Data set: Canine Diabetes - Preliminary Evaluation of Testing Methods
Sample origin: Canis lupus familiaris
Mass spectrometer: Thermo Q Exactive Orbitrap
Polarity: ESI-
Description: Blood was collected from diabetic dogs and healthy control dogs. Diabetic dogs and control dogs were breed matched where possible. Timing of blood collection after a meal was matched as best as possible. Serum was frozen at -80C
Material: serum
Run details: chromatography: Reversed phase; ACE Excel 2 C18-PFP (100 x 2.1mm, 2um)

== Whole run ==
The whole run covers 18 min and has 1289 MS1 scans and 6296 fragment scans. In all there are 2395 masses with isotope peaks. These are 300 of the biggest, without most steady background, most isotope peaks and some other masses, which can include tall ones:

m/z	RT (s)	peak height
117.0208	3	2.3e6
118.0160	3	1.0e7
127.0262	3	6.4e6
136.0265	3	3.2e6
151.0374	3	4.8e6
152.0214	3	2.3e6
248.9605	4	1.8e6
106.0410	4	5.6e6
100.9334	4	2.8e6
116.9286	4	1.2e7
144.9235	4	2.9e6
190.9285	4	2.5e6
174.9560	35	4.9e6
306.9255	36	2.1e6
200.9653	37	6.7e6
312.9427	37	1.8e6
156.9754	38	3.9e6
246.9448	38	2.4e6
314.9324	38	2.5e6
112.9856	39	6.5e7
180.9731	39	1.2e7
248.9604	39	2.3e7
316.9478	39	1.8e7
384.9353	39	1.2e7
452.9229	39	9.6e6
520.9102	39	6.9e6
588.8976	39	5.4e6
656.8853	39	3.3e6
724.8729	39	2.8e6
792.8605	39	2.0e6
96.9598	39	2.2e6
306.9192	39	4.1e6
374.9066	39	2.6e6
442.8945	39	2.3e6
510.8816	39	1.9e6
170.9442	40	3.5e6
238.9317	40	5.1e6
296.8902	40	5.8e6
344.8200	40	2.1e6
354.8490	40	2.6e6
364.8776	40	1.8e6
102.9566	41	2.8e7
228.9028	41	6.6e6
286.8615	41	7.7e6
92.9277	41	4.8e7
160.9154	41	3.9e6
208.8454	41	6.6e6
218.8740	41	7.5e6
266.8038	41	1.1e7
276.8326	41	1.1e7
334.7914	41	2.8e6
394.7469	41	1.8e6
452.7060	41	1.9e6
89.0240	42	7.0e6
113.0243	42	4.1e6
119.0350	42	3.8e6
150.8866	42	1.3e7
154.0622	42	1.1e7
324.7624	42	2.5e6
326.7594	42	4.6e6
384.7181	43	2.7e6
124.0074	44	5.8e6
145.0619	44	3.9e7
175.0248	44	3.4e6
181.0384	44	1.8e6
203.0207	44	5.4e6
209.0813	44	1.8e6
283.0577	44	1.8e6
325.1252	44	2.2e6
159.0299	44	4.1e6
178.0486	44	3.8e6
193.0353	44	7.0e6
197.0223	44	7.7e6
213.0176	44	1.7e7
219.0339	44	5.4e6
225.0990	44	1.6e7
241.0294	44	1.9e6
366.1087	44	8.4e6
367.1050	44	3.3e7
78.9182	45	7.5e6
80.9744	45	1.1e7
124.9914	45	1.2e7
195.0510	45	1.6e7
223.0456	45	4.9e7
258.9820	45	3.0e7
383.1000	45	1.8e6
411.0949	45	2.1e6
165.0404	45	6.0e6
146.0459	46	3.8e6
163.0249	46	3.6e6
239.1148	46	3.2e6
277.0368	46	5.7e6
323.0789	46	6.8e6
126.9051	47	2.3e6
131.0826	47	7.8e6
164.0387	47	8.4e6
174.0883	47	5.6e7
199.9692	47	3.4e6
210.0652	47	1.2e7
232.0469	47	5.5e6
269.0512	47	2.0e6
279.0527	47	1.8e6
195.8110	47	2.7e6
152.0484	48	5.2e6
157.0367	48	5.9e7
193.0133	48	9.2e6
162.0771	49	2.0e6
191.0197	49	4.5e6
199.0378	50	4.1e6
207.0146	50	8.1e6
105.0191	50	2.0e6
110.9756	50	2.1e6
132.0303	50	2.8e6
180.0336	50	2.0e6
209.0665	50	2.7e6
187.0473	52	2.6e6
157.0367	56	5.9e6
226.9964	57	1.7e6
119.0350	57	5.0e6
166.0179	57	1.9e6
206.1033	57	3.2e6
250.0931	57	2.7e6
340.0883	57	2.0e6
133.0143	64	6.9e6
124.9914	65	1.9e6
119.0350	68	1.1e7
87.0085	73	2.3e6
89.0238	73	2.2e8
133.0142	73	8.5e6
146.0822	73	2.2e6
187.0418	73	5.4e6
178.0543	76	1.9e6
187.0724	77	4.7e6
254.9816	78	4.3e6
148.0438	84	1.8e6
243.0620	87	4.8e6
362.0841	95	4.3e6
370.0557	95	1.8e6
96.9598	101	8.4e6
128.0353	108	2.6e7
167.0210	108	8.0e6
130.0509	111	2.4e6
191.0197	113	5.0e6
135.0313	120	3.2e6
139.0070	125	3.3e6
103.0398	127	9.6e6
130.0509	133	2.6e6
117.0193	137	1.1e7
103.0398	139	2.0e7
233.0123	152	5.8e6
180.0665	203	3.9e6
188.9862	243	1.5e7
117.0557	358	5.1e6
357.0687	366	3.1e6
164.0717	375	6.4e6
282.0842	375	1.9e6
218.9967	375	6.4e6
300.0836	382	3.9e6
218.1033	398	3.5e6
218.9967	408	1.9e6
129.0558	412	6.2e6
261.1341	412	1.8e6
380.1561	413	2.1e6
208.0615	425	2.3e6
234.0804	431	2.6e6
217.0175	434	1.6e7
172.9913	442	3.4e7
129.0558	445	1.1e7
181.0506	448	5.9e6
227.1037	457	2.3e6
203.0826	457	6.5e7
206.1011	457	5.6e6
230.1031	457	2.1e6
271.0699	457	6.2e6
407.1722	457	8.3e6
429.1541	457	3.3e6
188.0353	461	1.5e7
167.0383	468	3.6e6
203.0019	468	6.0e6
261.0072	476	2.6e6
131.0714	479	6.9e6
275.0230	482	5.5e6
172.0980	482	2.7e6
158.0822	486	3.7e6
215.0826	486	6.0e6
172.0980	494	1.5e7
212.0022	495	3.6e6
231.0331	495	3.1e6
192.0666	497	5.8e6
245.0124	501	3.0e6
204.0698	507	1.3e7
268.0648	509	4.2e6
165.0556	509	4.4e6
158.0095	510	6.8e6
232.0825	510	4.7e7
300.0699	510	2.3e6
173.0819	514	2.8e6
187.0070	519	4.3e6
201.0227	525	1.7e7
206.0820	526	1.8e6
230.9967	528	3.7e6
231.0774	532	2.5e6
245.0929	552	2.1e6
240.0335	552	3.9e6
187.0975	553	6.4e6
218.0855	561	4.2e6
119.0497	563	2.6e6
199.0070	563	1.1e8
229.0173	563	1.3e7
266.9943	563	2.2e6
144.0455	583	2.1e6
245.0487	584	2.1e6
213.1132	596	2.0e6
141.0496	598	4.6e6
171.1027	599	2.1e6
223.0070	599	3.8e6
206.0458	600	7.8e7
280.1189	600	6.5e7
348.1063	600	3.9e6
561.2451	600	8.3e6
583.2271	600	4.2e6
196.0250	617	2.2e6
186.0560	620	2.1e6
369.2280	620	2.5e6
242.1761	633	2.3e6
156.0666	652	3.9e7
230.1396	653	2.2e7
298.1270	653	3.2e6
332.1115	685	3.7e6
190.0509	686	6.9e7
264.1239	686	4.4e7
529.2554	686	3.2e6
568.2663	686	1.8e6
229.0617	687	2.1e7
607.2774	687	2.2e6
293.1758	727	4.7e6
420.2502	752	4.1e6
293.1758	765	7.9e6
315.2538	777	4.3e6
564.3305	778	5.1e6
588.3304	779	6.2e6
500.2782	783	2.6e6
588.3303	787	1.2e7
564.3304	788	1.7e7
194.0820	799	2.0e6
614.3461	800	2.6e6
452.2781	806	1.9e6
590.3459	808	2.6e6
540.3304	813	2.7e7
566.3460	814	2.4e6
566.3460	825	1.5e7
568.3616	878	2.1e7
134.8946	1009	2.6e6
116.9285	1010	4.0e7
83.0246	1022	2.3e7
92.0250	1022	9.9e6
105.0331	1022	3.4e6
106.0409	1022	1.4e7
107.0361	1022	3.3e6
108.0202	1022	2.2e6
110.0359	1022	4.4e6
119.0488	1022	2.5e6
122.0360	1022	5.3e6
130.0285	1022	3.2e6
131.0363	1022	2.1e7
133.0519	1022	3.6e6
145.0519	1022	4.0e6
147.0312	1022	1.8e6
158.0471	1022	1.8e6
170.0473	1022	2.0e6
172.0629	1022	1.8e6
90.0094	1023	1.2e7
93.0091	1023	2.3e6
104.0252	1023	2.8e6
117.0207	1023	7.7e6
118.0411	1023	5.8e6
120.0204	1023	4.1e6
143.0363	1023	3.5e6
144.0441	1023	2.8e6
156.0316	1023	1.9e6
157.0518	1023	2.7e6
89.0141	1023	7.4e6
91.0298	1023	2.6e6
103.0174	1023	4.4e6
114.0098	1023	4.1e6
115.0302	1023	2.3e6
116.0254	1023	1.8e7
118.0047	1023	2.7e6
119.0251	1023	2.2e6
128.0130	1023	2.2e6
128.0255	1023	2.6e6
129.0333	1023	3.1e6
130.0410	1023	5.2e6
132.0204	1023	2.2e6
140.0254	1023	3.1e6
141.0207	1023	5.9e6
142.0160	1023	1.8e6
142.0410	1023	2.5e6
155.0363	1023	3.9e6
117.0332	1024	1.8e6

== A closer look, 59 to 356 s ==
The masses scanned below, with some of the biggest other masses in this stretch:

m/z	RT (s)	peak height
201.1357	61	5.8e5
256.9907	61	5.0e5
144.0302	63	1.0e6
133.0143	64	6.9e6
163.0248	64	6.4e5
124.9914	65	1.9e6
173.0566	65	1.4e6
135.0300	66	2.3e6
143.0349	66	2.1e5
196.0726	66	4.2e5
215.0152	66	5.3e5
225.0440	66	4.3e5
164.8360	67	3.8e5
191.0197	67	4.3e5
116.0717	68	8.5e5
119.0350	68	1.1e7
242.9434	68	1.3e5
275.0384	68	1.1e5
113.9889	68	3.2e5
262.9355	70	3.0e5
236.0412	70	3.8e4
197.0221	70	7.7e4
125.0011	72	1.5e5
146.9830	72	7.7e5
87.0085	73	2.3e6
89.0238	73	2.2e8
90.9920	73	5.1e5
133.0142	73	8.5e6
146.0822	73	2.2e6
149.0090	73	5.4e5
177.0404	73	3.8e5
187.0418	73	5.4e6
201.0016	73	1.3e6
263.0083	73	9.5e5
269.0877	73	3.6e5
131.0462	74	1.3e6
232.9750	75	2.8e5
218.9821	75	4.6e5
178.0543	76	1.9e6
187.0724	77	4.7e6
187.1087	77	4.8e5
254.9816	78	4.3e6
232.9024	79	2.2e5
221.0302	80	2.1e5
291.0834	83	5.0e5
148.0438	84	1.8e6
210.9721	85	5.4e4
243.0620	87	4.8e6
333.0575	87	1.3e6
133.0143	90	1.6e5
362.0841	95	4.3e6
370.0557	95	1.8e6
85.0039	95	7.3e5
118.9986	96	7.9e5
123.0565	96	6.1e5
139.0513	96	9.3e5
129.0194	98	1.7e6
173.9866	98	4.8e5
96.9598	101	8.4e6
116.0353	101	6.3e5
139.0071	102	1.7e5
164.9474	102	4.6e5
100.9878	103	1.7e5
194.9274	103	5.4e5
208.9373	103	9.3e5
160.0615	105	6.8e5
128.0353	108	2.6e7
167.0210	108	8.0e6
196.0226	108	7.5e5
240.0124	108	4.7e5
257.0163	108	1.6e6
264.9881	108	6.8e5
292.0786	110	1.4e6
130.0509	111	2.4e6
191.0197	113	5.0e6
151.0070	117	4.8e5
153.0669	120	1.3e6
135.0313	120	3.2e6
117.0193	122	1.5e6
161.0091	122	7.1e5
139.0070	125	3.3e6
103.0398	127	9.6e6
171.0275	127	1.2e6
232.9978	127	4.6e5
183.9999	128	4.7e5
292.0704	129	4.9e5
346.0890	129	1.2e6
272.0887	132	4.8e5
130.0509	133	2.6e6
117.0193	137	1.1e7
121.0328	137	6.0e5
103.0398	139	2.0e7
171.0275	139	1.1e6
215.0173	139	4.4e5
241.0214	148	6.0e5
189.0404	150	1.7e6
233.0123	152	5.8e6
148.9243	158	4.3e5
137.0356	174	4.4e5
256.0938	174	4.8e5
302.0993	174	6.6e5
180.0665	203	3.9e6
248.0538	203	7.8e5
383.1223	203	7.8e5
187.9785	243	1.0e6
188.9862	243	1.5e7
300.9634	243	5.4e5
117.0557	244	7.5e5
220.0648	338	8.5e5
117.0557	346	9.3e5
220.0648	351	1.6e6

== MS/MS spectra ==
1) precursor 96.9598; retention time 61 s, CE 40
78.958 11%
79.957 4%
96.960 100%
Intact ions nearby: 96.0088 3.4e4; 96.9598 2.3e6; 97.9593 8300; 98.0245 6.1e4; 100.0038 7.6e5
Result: Ion formula HO4S-; adduct and structure open. Possibly formed in the source.

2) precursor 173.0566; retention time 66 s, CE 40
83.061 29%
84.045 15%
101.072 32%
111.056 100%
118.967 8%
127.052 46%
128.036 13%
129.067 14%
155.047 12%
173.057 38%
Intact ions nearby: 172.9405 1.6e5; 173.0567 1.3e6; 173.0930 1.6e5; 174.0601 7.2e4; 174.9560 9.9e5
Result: Ion formula C6H9N2O4-; adduct and structure open. Likely class: Carboxylic acids and derivatives.

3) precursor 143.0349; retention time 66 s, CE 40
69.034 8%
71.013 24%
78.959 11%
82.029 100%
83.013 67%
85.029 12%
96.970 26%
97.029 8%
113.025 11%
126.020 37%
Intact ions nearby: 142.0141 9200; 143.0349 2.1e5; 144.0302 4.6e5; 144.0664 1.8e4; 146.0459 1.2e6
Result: Neutral losses: CH2O to 113.025, C2H4O2 to 83.013. Ion formula C6H7O4-; adduct and structure open. Some main peaks are unassigned, so the spectrum may be mixed.

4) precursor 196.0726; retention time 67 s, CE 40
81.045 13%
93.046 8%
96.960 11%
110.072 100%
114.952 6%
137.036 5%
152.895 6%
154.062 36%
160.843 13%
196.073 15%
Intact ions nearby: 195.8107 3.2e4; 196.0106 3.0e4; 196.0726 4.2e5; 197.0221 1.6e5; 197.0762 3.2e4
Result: Level 2: N-Acetylhistidine | C8H11N3O3 | [M-H]- | c1(CC(NC(C)=O)C(=O)O)cnc[nH]1. (Carboxylic acids and derivatives)

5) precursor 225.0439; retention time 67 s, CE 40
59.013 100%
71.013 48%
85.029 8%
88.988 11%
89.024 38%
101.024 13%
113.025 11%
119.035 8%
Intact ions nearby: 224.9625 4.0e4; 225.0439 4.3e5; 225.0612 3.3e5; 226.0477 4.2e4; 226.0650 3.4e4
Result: C7H13O6S-; most likely C7H14O6S as [M-H]-. No structure assigned. Likely class: Organooxygen compounds.
Ranked candidates for C7H14O6S [M-H]-:
  2-(hydroxymethyl)-6-(sulfanylmethoxy)oxane-3,4,5-triol, OCC1OC(OCS)C(O)C(O)C1O 36%
  2-(hydroxymethyl)-6-methylsulfanyloxyoxane-3,4,5-triol, CSOC1OC(CO)C(O)C(O)C1O 20%
  6-(hydroxymethyl)-2-(sulfanylmethyl)oxane-2,3,4,5-tetrol, OCC1OC(O)(CS)C(O)C(O)C1O 3%
  other 41%

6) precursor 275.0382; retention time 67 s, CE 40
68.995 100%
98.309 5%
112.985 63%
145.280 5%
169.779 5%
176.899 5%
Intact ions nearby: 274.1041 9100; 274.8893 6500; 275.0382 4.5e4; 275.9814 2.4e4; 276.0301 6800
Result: Neutral losses: C6H10O5 to 112.985. Ion formula C8H12NaO9-; adduct and structure open. This ion alone may not settle the call.

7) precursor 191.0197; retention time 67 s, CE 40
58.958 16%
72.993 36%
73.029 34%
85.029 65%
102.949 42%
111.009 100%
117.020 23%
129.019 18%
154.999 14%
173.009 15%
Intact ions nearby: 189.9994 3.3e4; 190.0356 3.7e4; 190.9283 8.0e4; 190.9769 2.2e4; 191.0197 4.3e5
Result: Ion formula C6H7O7-; adduct and structure open. Likely class: Carboxylic acids and derivatives.

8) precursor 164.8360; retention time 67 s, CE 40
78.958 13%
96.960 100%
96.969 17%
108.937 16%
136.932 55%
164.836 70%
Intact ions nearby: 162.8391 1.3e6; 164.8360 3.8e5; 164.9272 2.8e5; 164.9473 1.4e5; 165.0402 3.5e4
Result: Reads as inorganic or metal-containing ion. The spectrum may be mixed.

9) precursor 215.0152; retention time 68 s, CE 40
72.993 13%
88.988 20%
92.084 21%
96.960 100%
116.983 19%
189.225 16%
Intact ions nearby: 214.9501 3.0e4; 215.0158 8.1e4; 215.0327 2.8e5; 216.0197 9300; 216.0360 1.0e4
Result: Reads as inorganic or metal-containing ion. The spectrum may be mixed.

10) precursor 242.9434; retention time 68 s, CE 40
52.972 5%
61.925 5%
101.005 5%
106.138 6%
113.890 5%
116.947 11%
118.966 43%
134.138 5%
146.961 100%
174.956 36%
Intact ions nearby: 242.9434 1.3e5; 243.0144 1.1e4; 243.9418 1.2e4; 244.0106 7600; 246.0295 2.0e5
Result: Reads as inorganic or metal-containing ion.

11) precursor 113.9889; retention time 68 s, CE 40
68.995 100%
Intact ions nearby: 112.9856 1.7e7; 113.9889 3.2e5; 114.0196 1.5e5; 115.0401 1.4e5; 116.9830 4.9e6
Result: [M-H]- of C2HF3O2, probably Trifluoroacetic acid, O=C(O)C(F)(F)F. Likely class: Carboxylic acids and derivatives. What was isolated is the M+1 isotope of that ion.

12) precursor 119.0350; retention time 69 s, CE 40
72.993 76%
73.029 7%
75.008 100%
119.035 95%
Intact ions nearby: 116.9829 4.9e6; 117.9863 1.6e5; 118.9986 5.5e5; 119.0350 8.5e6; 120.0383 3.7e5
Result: Ion formula C4H7O4-; adduct and structure open. Likely class: Organooxygen compounds.

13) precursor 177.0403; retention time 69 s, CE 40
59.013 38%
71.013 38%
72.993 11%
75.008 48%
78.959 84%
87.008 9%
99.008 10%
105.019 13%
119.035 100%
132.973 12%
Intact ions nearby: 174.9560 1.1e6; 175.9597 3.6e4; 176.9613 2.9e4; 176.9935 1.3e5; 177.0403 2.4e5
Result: Ion formula C6H9O6-; adduct and structure open.

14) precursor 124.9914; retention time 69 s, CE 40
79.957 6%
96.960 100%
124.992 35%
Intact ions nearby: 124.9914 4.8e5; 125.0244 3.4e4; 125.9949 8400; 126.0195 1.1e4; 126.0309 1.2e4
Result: Best structure, with high confidence: Ethyl sulfate, CCOS(=O)(=O)O (C2H6O4S, [M-H]-). Likely class: Organic sulfuric acids and derivatives.
Ranked candidates for C2H6O4S [M-H]-:
  Ethyl sulfate, CCOS(=O)(=O)O 96%
  other 4%

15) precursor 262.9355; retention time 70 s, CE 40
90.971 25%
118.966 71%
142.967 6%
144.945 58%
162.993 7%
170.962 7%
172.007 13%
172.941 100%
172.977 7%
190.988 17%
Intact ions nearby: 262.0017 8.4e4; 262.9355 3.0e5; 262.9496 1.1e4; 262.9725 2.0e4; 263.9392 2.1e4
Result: Reads as inorganic or metal-containing ion.

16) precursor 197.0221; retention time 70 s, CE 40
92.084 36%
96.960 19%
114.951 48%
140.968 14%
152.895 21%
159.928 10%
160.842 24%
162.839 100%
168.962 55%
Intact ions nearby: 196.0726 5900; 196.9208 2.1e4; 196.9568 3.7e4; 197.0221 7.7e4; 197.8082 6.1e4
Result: Reads as inorganic or metal-containing ion. The spectrum may be mixed.

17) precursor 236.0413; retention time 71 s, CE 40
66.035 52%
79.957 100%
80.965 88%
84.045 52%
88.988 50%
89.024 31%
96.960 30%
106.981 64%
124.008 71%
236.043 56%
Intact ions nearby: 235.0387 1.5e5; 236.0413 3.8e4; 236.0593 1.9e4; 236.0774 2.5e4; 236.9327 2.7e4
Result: Tentative formulas, best first: C8H14NO3S2-, score 0.08. The spectrum may be mixed.

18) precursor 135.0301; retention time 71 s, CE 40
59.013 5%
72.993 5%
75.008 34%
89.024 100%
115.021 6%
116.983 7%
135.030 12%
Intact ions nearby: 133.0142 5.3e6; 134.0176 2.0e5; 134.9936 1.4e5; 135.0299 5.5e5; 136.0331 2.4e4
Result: Ion formula C4H7O5-; adduct and structure open.

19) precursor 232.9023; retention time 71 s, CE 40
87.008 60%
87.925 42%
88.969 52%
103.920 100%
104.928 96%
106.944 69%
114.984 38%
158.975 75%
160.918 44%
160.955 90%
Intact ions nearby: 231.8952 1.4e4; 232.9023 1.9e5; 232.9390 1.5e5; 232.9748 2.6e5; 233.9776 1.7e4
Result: Reads as inorganic or metal-containing ion. The spectrum may be mixed.

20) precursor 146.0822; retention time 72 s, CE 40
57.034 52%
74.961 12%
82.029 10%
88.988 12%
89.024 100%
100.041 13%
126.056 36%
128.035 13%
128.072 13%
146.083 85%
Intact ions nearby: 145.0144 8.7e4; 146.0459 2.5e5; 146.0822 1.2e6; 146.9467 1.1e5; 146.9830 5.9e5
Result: Neutral losses: H2O to 128.072, C2H6O to 100.041. C6H12NO3-; most likely C6H13NO3 as [M-H]-. No structure assigned.
Ranked candidates for C6H13NO3 [M-H]-:
  Deoxyfuconojirimycin, CC1NCC(O)C(O)C1O 10%
  other 90%

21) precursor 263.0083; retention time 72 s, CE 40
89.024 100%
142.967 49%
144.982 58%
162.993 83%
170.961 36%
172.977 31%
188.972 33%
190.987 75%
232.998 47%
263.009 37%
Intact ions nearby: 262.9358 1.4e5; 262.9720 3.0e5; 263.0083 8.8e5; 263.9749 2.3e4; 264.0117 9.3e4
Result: Reads as inorganic or metal-containing ion.

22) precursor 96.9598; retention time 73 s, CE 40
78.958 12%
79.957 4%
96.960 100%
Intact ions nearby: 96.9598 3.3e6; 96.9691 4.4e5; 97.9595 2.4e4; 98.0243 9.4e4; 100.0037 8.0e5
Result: Ion formula HO4S-; adduct and structure open. Possibly formed in the source.

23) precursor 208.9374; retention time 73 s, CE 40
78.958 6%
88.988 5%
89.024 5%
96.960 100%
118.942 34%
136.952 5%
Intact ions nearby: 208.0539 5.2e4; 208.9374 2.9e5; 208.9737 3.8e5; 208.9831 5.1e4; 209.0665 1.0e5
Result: Reads as inorganic or metal-containing ion. The spectrum may be mixed.

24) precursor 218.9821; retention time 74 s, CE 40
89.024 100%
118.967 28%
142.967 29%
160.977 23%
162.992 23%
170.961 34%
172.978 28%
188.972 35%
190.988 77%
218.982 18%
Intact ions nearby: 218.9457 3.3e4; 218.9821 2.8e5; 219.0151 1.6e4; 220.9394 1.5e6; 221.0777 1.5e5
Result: Reads as inorganic or metal-containing ion.

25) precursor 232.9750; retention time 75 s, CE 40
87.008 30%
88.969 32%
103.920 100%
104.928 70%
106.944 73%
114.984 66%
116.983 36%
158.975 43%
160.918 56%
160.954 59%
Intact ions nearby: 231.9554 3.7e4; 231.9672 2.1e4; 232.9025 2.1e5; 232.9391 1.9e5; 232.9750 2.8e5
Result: Reads as inorganic or metal-containing ion. The spectrum may be mixed.

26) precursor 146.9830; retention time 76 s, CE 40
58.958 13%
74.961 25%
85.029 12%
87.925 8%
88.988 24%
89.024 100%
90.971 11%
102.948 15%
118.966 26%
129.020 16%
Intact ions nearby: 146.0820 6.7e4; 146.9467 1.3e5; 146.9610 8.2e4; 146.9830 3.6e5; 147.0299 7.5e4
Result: C3H5ClNaO3-; most likely C3H7ClO3 as [M+Na-2H]-. No structure assigned. This ion alone may not settle the call.

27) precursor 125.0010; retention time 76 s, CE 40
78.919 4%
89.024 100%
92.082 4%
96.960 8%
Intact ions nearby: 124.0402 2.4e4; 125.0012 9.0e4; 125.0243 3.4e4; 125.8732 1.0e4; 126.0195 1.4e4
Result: Elutes with scan 26, and the two masses fit one molecule, C3H7ClO3, as [M+Na-2H]- there and [M-H]- here. So this ion is probably C3H6ClO3-.

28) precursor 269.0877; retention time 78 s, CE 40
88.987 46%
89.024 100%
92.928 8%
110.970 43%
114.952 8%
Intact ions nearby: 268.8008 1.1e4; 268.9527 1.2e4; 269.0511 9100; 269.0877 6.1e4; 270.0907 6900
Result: Neutral losses: C6H12O6 to 89.024. Ion formula C9H17O9-; adduct and structure open. This scan alone may not settle the call.

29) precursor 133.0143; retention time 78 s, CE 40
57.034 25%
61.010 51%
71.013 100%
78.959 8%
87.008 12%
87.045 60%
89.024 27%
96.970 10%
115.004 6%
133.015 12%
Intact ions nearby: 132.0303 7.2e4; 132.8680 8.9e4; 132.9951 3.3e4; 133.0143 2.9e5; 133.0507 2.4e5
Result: Ion formula C4H5O5-; adduct and structure open.

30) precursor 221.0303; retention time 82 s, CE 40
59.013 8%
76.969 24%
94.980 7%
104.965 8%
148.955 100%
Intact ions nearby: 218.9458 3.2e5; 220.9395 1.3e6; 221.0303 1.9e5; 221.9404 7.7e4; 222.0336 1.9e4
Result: Reads as inorganic or metal-containing ion. The spectrum may be mixed.

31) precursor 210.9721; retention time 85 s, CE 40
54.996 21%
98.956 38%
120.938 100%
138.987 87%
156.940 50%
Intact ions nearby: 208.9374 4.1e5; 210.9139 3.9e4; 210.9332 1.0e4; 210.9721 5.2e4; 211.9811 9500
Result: Reads as inorganic or metal-containing ion. The spectrum may be mixed.

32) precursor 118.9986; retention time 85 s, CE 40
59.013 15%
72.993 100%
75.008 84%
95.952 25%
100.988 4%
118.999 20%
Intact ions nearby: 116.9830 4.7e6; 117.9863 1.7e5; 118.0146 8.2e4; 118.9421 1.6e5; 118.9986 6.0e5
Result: Ion formula C3H3O5-; adduct and structure open.

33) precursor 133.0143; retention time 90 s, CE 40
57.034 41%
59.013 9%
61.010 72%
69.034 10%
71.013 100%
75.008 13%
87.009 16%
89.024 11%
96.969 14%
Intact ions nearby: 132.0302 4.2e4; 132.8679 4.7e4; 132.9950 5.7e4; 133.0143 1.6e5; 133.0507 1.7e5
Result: Ion formula C4H5O5-; adduct and structure open.

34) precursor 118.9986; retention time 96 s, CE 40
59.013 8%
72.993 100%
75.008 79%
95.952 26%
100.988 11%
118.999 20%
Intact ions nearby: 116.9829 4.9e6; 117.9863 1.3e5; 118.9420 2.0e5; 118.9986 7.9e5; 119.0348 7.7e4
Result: Ion formula C3H3O5-; adduct and structure open.

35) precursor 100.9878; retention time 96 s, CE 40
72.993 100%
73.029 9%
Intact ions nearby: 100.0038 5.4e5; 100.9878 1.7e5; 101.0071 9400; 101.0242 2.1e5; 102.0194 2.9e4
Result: C3HO4-; most likely C3H2O4 as [M-H]-. No structure assigned.
Ranked candidates:
  4-hydroxyoxetane-2,3-dione, O=C1OC(O)C1=O as [M-H]- 13%
  2,3-Dioxopropanoic acid, O=CC(=O)C(=O)O as [M-H]- 9%
  2,5,6-trioxatricyclo[2.1.1.01,4]hexan-3-ol, OC1OC23OC12O3 as [M-H]- 6%
  formyl 2-oxoacetate, O=COC(=O)C=O as [M-H]- 4%
  Tartronic acid, O=C(O)C(O)C(=O)O as [M-H-H2O]- 3%
  other 65%

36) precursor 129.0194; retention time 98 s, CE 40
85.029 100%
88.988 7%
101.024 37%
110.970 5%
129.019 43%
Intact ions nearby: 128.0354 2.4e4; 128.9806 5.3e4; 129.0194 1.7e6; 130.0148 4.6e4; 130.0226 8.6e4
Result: Ion formula C5H5O4-; adduct and structure open.

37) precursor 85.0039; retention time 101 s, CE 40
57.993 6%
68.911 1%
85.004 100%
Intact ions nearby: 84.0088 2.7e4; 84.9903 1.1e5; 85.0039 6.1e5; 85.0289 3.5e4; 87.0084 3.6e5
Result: C2HN2O2-; most likely C2H2N2O2 as [M-H]-. No structure assigned.

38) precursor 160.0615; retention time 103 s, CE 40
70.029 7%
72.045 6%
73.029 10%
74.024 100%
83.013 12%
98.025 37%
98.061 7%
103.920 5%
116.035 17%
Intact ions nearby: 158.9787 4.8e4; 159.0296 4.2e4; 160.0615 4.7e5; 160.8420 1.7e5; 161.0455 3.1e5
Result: [M-H]- of C6H11NO4, probably N-acetyl-threonine, CC(=O)NC(C(=O)O)C(C)O. Likely class: Carboxylic acids and derivatives.
Ranked candidates for C6H11NO4 [M-H]-:
  N-acetyl-threonine, CC(=O)NC(C(=O)O)C(C)O 74%
  other 26%

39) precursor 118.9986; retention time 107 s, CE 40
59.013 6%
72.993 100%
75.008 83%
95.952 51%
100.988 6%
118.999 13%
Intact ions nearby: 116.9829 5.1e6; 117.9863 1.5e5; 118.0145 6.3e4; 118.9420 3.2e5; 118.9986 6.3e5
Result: Ion formula C3H3O5-; adduct and structure open.

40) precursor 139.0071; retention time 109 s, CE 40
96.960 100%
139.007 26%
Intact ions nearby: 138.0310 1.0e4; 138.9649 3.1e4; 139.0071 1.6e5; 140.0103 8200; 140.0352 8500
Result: C3H7O4S-; most likely C3H8O4S as [M-H]-. No structure assigned.
Ranked candidates for C3H8O4S [M-H]-:
  3-hydroxypropane-1-sulfonic acid, O=S(=O)(O)CCCO 16%
  propan-2-yl hydrogen sulfate, CC(C)OS(=O)(=O)O 11%
  propyl hydrogen sulfate, CCCOS(=O)(=O)O 10%
  other 63%

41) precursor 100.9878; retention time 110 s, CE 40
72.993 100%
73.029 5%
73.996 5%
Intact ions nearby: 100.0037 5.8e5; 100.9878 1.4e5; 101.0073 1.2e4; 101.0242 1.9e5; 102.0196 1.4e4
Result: C3HO4-; most likely C3H2O4 as [M-H]-. No structure assigned.
Ranked candidates:
  4-hydroxyoxetane-2,3-dione, O=C1OC(O)C1=O as [M-H]- 13%
  2,3-Dioxopropanoic acid, O=CC(=O)C(=O)O as [M-H]- 9%
  2,5,6-trioxatricyclo[2.1.1.01,4]hexan-3-ol, OC1OC23OC12O3 as [M-H]- 6%
  formyl 2-oxoacetate, O=COC(=O)C=O as [M-H]- 4%
  Tartronic acid, O=C(O)C(O)C(=O)O as [M-H-H2O]- 3%
  other 65%

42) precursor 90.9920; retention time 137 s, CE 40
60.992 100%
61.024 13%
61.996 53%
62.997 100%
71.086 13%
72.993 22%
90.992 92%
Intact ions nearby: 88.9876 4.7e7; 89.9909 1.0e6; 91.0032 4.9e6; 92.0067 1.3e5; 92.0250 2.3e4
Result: Neutral losses: CO to 62.997. The spectrum may be mixed.

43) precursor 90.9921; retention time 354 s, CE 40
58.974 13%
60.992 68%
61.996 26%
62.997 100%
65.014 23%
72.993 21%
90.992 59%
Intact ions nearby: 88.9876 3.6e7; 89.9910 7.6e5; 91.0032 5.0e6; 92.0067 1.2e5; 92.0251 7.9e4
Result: Neutral losses: CO to 62.997. The spectrum may be mixed.

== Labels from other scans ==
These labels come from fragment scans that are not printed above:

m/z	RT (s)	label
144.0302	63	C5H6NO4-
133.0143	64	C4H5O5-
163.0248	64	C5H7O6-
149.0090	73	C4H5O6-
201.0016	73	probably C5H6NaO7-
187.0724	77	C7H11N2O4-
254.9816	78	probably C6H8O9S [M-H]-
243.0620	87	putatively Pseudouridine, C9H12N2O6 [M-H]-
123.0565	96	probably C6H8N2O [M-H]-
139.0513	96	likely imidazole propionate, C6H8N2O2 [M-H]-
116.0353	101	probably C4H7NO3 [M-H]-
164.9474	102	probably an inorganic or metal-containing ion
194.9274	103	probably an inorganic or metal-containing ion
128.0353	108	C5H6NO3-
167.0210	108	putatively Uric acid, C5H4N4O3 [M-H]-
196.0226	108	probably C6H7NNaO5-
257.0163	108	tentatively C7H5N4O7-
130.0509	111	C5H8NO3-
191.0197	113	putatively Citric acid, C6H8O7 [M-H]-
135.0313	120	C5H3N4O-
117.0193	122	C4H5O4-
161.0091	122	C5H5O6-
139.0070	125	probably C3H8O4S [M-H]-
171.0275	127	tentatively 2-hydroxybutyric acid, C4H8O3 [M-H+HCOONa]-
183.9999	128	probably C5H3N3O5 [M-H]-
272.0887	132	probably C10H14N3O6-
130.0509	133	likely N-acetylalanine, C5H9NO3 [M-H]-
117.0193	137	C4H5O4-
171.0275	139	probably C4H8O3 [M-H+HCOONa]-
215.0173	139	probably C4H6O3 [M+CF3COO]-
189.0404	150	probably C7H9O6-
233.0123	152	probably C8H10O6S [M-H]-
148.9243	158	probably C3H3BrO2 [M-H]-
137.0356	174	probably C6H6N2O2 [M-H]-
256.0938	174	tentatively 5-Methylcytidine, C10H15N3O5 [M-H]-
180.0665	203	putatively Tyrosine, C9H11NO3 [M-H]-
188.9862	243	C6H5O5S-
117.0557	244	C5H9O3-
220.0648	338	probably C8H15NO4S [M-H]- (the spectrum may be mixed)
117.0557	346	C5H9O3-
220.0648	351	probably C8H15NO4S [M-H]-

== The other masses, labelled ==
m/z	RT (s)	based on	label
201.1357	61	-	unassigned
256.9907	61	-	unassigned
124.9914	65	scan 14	Ethyl sulfate, C2H6O4S [M-H]-
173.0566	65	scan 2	C6H9N2O4-
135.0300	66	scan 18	C4H7O5-
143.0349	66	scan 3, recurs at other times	probably C6H7O4- (the spectrum may be mixed) (perhaps background, or a peak's tail)
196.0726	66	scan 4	putatively N-Acetylhistidine, C8H11N3O3 [M-H]-
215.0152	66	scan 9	probably an inorganic or metal-containing ion
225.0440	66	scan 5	probably C7H14O6S [M-H]-
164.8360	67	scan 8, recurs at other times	probably an inorganic or metal-containing ion (perhaps background, or a peak's tail)
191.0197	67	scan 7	C6H7O7-
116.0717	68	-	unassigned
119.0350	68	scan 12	C4H7O4-
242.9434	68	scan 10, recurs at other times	probably an inorganic or metal-containing ion (perhaps background, or a peak's tail)
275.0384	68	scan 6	probably C8H12NaO9-
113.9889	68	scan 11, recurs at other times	perhaps an isotope peak of C2F3O2- (perhaps background, or a peak's tail)
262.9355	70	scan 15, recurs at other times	probably an inorganic or metal-containing ion (perhaps background, or a peak's tail)
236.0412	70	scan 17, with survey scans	probably an isotope peak of 235.0388
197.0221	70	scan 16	probably an inorganic or metal-containing ion
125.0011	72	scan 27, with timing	probably [M-H]- of the molecule that gives 146.9830 (C3H7ClO3)
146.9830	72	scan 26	probably C3H7ClO3 [M+Na-2H]-
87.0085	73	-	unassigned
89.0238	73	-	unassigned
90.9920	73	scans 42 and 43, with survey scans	probably an isotope peak of 88.9876
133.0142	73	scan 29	C4H5O5-
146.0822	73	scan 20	probably C6H13NO3 [M-H]-
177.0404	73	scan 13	C6H9O6-
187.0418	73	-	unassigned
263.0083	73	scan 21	probably an inorganic or metal-containing ion
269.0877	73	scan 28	probably C9H17O9-
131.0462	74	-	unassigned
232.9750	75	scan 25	probably an inorganic or metal-containing ion
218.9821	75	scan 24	probably an inorganic or metal-containing ion
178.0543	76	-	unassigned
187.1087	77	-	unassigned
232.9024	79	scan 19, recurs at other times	probably an inorganic or metal-containing ion (perhaps background, or a peak's tail)
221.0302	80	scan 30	probably an inorganic or metal-containing ion
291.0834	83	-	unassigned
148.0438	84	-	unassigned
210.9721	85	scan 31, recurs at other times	probably an inorganic or metal-containing ion (perhaps background, or a peak's tail)
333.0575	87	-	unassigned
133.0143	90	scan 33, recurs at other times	C4H5O5- (perhaps background, or a peak's tail)
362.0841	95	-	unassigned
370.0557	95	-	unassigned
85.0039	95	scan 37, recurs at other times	probably C2H2N2O2 [M-H]- (perhaps background, or a peak's tail)
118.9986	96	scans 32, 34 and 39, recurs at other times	C3H3O5- (perhaps background, or a peak's tail)
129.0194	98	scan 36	C5H5O4-
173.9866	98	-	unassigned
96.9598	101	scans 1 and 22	probably HO4S-
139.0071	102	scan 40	probably C3H8O4S [M-H]-
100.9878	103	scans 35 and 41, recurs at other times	probably C3H2O4 [M-H]- (perhaps background, or a peak's tail)
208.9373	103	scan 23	probably an inorganic or metal-containing ion
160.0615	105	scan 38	likely N-acetyl-threonine, C6H11NO4 [M-H]-
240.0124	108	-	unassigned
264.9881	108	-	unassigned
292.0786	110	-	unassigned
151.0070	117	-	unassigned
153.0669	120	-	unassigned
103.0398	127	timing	probably [M-H]- of the molecule that gives 171.0275 (tentatively 2-hydroxybutyric acid)
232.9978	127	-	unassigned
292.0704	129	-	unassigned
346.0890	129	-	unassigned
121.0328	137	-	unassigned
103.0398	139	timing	probably [M-H]- of the molecule that gives 171.0275 (C4H8O3)
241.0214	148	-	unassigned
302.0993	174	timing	probably [M+HCOO]- of the molecule that gives 256.0938 (tentatively 5-Methylcytidine)
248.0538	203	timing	probably [M-H+HCOONa]- of the molecule that gives 180.0665 (putatively Tyrosine)
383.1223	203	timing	probably [2M+Na-2H]- of the molecule that gives 180.0665 (putatively Tyrosine)
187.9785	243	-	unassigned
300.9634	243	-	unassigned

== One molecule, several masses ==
- At 72 s, 2 masses probably come from one molecule, C3H7ClO3: 146.9830 [M+Na-2H]- and 125.0011 [M-H]-.
- At 127 s, 2 masses probably come from one molecule, tentatively 2-hydroxybutyric acid (C4H8O3): 171.0275 [M-H+HCOONa]- and 103.0398 [M-H]-.
- At 139 s, 2 masses probably come from one molecule, C4H8O3: 171.0275 [M-H+HCOONa]- and 103.0398 [M-H]-.
- At 174 s, 2 masses probably come from one molecule, tentatively 5-Methylcytidine (C10H15N3O5): 256.0938 [M-H]- and 302.0993 [M+HCOO]-.
- At 203 s, 3 masses probably come from one molecule, putatively Tyrosine (C9H11NO3): 180.0665 [M-H]-, 248.0538 [M-H+HCOONa]- and 383.1223 [2M+Na-2H]-.